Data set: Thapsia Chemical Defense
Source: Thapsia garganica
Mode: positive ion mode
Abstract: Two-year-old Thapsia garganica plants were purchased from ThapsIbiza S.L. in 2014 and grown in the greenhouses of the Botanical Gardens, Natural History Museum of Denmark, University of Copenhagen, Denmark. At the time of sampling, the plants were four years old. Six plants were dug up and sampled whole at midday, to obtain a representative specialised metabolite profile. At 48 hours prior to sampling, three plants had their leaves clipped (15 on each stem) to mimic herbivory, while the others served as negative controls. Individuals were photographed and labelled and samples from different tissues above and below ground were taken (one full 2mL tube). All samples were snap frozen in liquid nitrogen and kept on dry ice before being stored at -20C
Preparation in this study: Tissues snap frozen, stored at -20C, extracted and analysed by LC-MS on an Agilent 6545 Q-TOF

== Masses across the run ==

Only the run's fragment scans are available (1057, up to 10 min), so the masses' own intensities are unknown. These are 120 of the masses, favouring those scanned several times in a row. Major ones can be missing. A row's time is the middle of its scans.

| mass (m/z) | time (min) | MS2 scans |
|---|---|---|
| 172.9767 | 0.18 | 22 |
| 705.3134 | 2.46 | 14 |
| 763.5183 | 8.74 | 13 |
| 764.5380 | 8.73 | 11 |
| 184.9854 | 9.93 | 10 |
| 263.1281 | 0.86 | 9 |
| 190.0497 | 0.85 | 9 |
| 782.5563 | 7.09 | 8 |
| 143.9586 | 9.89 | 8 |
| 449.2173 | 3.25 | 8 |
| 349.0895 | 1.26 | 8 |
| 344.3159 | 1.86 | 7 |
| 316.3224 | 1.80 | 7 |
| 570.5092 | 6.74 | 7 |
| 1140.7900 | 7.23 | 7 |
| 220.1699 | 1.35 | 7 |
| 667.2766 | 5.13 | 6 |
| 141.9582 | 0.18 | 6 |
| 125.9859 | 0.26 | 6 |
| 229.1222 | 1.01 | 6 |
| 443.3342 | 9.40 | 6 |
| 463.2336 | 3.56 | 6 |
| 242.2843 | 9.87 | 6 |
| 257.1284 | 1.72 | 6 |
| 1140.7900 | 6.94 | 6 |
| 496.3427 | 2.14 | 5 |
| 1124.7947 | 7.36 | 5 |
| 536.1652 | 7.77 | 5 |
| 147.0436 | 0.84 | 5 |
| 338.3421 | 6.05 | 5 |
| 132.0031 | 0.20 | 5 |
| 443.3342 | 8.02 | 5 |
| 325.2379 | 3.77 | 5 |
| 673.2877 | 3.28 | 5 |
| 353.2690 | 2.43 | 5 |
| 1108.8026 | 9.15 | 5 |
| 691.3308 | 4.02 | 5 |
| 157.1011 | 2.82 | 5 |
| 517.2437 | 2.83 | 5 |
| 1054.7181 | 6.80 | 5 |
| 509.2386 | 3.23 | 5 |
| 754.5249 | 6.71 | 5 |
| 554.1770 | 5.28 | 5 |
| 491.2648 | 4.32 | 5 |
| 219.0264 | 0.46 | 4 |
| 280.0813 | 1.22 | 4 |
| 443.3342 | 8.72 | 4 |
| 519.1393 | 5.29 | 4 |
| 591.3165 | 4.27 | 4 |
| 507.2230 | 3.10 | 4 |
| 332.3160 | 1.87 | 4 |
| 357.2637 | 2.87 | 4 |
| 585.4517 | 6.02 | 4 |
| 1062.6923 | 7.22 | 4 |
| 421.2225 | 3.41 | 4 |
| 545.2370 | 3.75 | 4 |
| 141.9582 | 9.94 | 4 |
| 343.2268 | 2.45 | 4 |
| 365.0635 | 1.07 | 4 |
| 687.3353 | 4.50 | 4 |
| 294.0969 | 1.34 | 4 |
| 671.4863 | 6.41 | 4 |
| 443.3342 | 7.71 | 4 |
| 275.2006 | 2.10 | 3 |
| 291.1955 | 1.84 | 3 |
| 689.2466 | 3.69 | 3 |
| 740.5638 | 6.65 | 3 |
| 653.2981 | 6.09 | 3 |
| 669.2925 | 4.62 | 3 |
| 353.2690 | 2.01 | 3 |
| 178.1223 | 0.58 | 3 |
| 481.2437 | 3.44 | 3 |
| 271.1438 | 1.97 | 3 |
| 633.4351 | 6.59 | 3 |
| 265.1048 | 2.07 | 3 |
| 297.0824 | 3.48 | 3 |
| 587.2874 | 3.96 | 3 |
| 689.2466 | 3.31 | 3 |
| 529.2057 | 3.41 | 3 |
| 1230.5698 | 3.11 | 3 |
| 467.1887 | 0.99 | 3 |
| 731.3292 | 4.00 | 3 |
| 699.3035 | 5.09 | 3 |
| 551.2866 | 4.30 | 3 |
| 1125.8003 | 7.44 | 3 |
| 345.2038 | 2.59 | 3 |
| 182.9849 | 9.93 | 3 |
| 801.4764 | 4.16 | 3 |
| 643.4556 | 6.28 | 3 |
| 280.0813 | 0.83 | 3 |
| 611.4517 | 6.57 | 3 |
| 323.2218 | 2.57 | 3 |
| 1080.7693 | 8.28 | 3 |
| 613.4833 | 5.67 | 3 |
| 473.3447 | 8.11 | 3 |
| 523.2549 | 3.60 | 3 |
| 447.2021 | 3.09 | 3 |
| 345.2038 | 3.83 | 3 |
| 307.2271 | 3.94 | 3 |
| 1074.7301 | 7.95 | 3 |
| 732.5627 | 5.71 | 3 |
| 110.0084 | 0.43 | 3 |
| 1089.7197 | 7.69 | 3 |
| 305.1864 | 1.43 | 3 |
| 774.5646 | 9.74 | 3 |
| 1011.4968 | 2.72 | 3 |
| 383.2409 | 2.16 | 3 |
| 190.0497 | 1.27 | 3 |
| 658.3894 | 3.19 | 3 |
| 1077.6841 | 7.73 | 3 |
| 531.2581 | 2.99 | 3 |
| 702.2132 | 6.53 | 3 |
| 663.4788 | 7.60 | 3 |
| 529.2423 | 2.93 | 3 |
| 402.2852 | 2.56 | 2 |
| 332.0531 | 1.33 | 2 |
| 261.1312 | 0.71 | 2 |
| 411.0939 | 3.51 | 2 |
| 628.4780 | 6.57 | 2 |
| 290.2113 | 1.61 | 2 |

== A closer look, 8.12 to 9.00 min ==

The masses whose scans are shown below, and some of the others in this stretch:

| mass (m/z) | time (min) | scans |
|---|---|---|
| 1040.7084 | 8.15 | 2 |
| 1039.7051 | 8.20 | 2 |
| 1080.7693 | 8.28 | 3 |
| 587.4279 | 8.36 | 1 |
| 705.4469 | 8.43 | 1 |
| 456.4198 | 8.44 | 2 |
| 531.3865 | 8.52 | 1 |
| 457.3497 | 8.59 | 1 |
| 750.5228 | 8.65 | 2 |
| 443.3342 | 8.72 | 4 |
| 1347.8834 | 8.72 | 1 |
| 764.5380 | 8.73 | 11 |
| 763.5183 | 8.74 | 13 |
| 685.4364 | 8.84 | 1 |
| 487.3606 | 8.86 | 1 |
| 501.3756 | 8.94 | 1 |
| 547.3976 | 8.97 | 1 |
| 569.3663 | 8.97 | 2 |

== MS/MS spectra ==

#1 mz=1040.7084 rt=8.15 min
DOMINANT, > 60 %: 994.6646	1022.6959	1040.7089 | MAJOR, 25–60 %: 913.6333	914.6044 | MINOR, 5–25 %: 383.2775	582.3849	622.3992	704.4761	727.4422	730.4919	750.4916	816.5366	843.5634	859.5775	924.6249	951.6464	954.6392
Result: Losses from the precursor: H2O to 1022.6959, C2H6O to 994.6646.

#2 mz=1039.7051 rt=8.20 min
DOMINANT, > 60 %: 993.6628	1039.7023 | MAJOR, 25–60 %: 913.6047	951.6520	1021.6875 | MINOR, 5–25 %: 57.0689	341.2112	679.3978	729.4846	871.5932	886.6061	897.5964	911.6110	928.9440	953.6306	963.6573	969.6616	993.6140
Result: Losses from the precursor: H2O to 1021.6875, C2H6O to 993.6628. Low-mass fragments fit 57.0689 C4H9+.

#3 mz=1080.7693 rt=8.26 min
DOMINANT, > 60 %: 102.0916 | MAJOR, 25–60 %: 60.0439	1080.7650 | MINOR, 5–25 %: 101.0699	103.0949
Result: Low-mass fragments fit 102.0916 C5H12NO+, 101.0699 C4H9N2O+, 60.0439 C2H6NO+.

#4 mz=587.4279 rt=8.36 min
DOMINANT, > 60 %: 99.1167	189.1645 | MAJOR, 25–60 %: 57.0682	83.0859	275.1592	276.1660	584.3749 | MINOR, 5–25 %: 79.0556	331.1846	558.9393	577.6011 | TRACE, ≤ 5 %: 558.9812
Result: Low-mass fragments fit 99.1167 C7H15+, 83.0859 C6H11+.

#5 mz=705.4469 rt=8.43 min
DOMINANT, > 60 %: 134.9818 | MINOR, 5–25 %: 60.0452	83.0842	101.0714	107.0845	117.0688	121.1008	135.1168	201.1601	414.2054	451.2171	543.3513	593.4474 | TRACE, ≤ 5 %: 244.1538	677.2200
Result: Ion formula probably C38H67NaO8P+. (p = 0.58).
Fragment ions:
83.0842 C6H11+
107.0845 C8H11+
117.0688 C9H9+
121.1008 C9H13+
134.9818 CH5NaO4P+
135.1168 C10H15+
Ranked candidates for C38H67O8P [M+Na]+:
CCCC=CCC=CCCCCCCCC(=O)OC(COC(=O)CCCCCCC=CCCC=CCCCCC)COP(=O)(O)OC (0.14)
CCC=CCC=CCC=CCC=CCCC(=O)OC(COC(=O)CCCCCCCCCCCCCCCCC)COP(=O)(O)OC (0.10)
CCC=CCC=CCC=CCCCCCCCCCC(=O)OC(COC(=O)CCCCCCCC=CCCC)COP(=O)(O)OCC (0.07)
CCC=CCC=CCC=CCC=CCCCCCCCCC(=O)OC(COC(=O)CCCCCCCCCCC)COP(=O)(O)OC (0.07)
CCC=CCC=CCC=CCC=CCCCCC(=O)OC(COC(=O)CCCCCCCCCCCCCCC)COP(=O)(O)OC (0.05)
other (0.57)

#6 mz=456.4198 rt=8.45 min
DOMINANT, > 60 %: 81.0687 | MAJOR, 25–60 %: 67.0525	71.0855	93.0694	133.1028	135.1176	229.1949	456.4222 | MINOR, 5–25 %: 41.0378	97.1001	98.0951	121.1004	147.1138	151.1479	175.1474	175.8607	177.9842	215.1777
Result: Ion formula probably C31H54NO+. (p = 0.86).
Fragment ions:
41.0378 C3H5+
71.0855 C5H11+
81.0687 C6H9+
93.0694 C7H9+
97.1001 C7H13+
98.0951 C6H12N+
121.1004 C9H13+
135.1176 C10H15+
151.1479 C11H19+
175.1474 C13H19+
215.1777 C16H23+
229.1949 C17H25+
456.4222 precursor
Ranked candidates for C31H53NO [M+H]+:
CC(C)CCCC(C)C1CCC2C3CCC4CC(=O)C(=CCN(C)C)CC4(C)C3CCC12C (0.05)
CC(C)CCCC(C)C1CCC2C3CC=C4CC(NC(=O)C(C)C)CCC4(C)C3CCC12C (0.05)
other (0.90)

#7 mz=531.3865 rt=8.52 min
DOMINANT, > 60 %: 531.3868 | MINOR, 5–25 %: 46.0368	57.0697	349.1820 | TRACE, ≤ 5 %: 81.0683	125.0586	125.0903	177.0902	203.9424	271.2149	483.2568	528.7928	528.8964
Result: Ion formula probably C27H56NaO8+. (p = 0.65). Class: Organooxygen compounds. This ion alone may not settle the call.
Fragment ions:
57.0697 C4H9+
125.0586 C7H9O2+
177.0902 C11H13O2+
349.1820 C14H30NaO8+ (loss of C13H26)
531.3868 precursor

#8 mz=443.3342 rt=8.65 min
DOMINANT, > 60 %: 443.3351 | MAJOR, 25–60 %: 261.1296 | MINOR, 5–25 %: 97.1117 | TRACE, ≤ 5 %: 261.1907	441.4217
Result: Ion formula probably C23H48NaO6+. (p = 0.71). Class: Organooxygen compounds.
Fragment ions:
261.1296 C10H22NaO6+ (loss of C13H26)
443.3351 precursor
Ranked candidates for C23H48O6 [M+Na]+:
2-[2-[2-[2-(2-tridecoxyethoxy)ethoxy]ethoxy]ethoxy]ethanol, CCCCCCCCCCCCCOCCOCCOCCOCCOCCO (0.28)
CC(C)CCCCCCCCCCOCCOCCOCCOCCOCCO (0.04)
other (0.68)

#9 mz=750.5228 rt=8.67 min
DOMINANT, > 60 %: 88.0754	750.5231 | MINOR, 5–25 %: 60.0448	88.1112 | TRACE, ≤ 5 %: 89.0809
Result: Low-mass fragments fit 88.1112 C5H14N+, 88.0754 C4H10NO+, 60.0448 C2H6NO+.

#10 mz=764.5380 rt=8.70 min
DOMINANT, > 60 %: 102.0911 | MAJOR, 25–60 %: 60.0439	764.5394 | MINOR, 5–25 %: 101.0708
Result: Low-mass fragments fit 101.0708 C4H9N2O+, 60.0439 C2H6NO+.

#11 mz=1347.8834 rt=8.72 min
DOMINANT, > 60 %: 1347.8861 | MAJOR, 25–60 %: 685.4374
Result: Ion formula probably C84H126NaO8P2+. This ion alone may not settle the call.

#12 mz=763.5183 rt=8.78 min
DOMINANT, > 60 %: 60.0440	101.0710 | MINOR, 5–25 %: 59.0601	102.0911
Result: Low-mass fragments fit 101.0710 C4H9N2O+, 60.0440 C2H6NO+, 59.0601 C2H7N2+.

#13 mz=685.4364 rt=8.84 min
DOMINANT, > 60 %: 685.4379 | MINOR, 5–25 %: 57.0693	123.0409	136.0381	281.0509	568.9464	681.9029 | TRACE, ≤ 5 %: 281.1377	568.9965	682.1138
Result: Ion formula probably C42H63NaO4P+. This ion alone may not settle the call.

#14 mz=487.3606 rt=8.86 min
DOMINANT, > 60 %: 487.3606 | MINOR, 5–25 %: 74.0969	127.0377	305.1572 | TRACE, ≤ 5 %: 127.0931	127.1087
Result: C25H52NaO7+; most likely C25H52O7 as [M+Na]+. No structure assigned. A better scan would help confirm this. (p = 0.84).
Fragment ions:
127.0377 C6H7O3+
305.1572 C12H26NaO7+ (loss of C13H26)
487.3606 precursor
Ranked candidates for C25H52O7 [M+Na]+:
CCCCCCCCCCCCCOCCOCCOCCOCCOCCOCCO (0.14)
CCCCCCCCCCCC(C)OCCOCCOCCOCCOCCOCCO (in silico) (0.04)
other (0.82)

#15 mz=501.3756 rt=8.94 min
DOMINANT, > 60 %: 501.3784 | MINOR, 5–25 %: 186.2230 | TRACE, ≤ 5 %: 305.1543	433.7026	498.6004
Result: Ion formula probably C26H54NaO7+. A better scan would help confirm this.

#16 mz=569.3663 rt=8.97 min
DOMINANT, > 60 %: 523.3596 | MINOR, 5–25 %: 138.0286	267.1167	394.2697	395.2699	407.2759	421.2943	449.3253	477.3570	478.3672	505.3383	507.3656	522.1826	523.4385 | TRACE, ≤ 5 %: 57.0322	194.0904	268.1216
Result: Losses from the precursor: CH2O2 to 523.3596. Low-mass fragments fit 138.0286 C5H4N3O2+. Formula candidates: C29H54NaO9+, score 0.09.

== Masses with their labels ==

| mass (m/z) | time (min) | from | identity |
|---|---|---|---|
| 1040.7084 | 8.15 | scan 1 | unassigned |
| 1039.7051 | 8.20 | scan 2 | unassigned |
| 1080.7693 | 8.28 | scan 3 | unassigned |
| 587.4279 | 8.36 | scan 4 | unassigned |
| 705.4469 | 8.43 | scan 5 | tentatively C38H67NaO8P+ |
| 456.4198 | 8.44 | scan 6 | tentatively C31H54NO+ |
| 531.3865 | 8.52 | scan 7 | tentatively C27H56NaO8+ |
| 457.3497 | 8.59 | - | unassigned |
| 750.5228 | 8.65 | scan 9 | unassigned |
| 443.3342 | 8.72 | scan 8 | tentatively C23H48NaO6+ |
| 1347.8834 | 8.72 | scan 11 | tentatively C84H126NaO8P2+ |
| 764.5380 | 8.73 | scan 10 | unassigned |
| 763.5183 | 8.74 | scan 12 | unassigned |
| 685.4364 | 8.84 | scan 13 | tentatively C42H63NaO4P+ |
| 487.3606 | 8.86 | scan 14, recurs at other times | probably C25H52O7 [M+Na]+ (perhaps background, or a peak's tail) |
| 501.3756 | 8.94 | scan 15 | tentatively C26H54NaO7+ |
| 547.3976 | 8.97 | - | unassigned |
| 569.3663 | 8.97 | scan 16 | unassigned |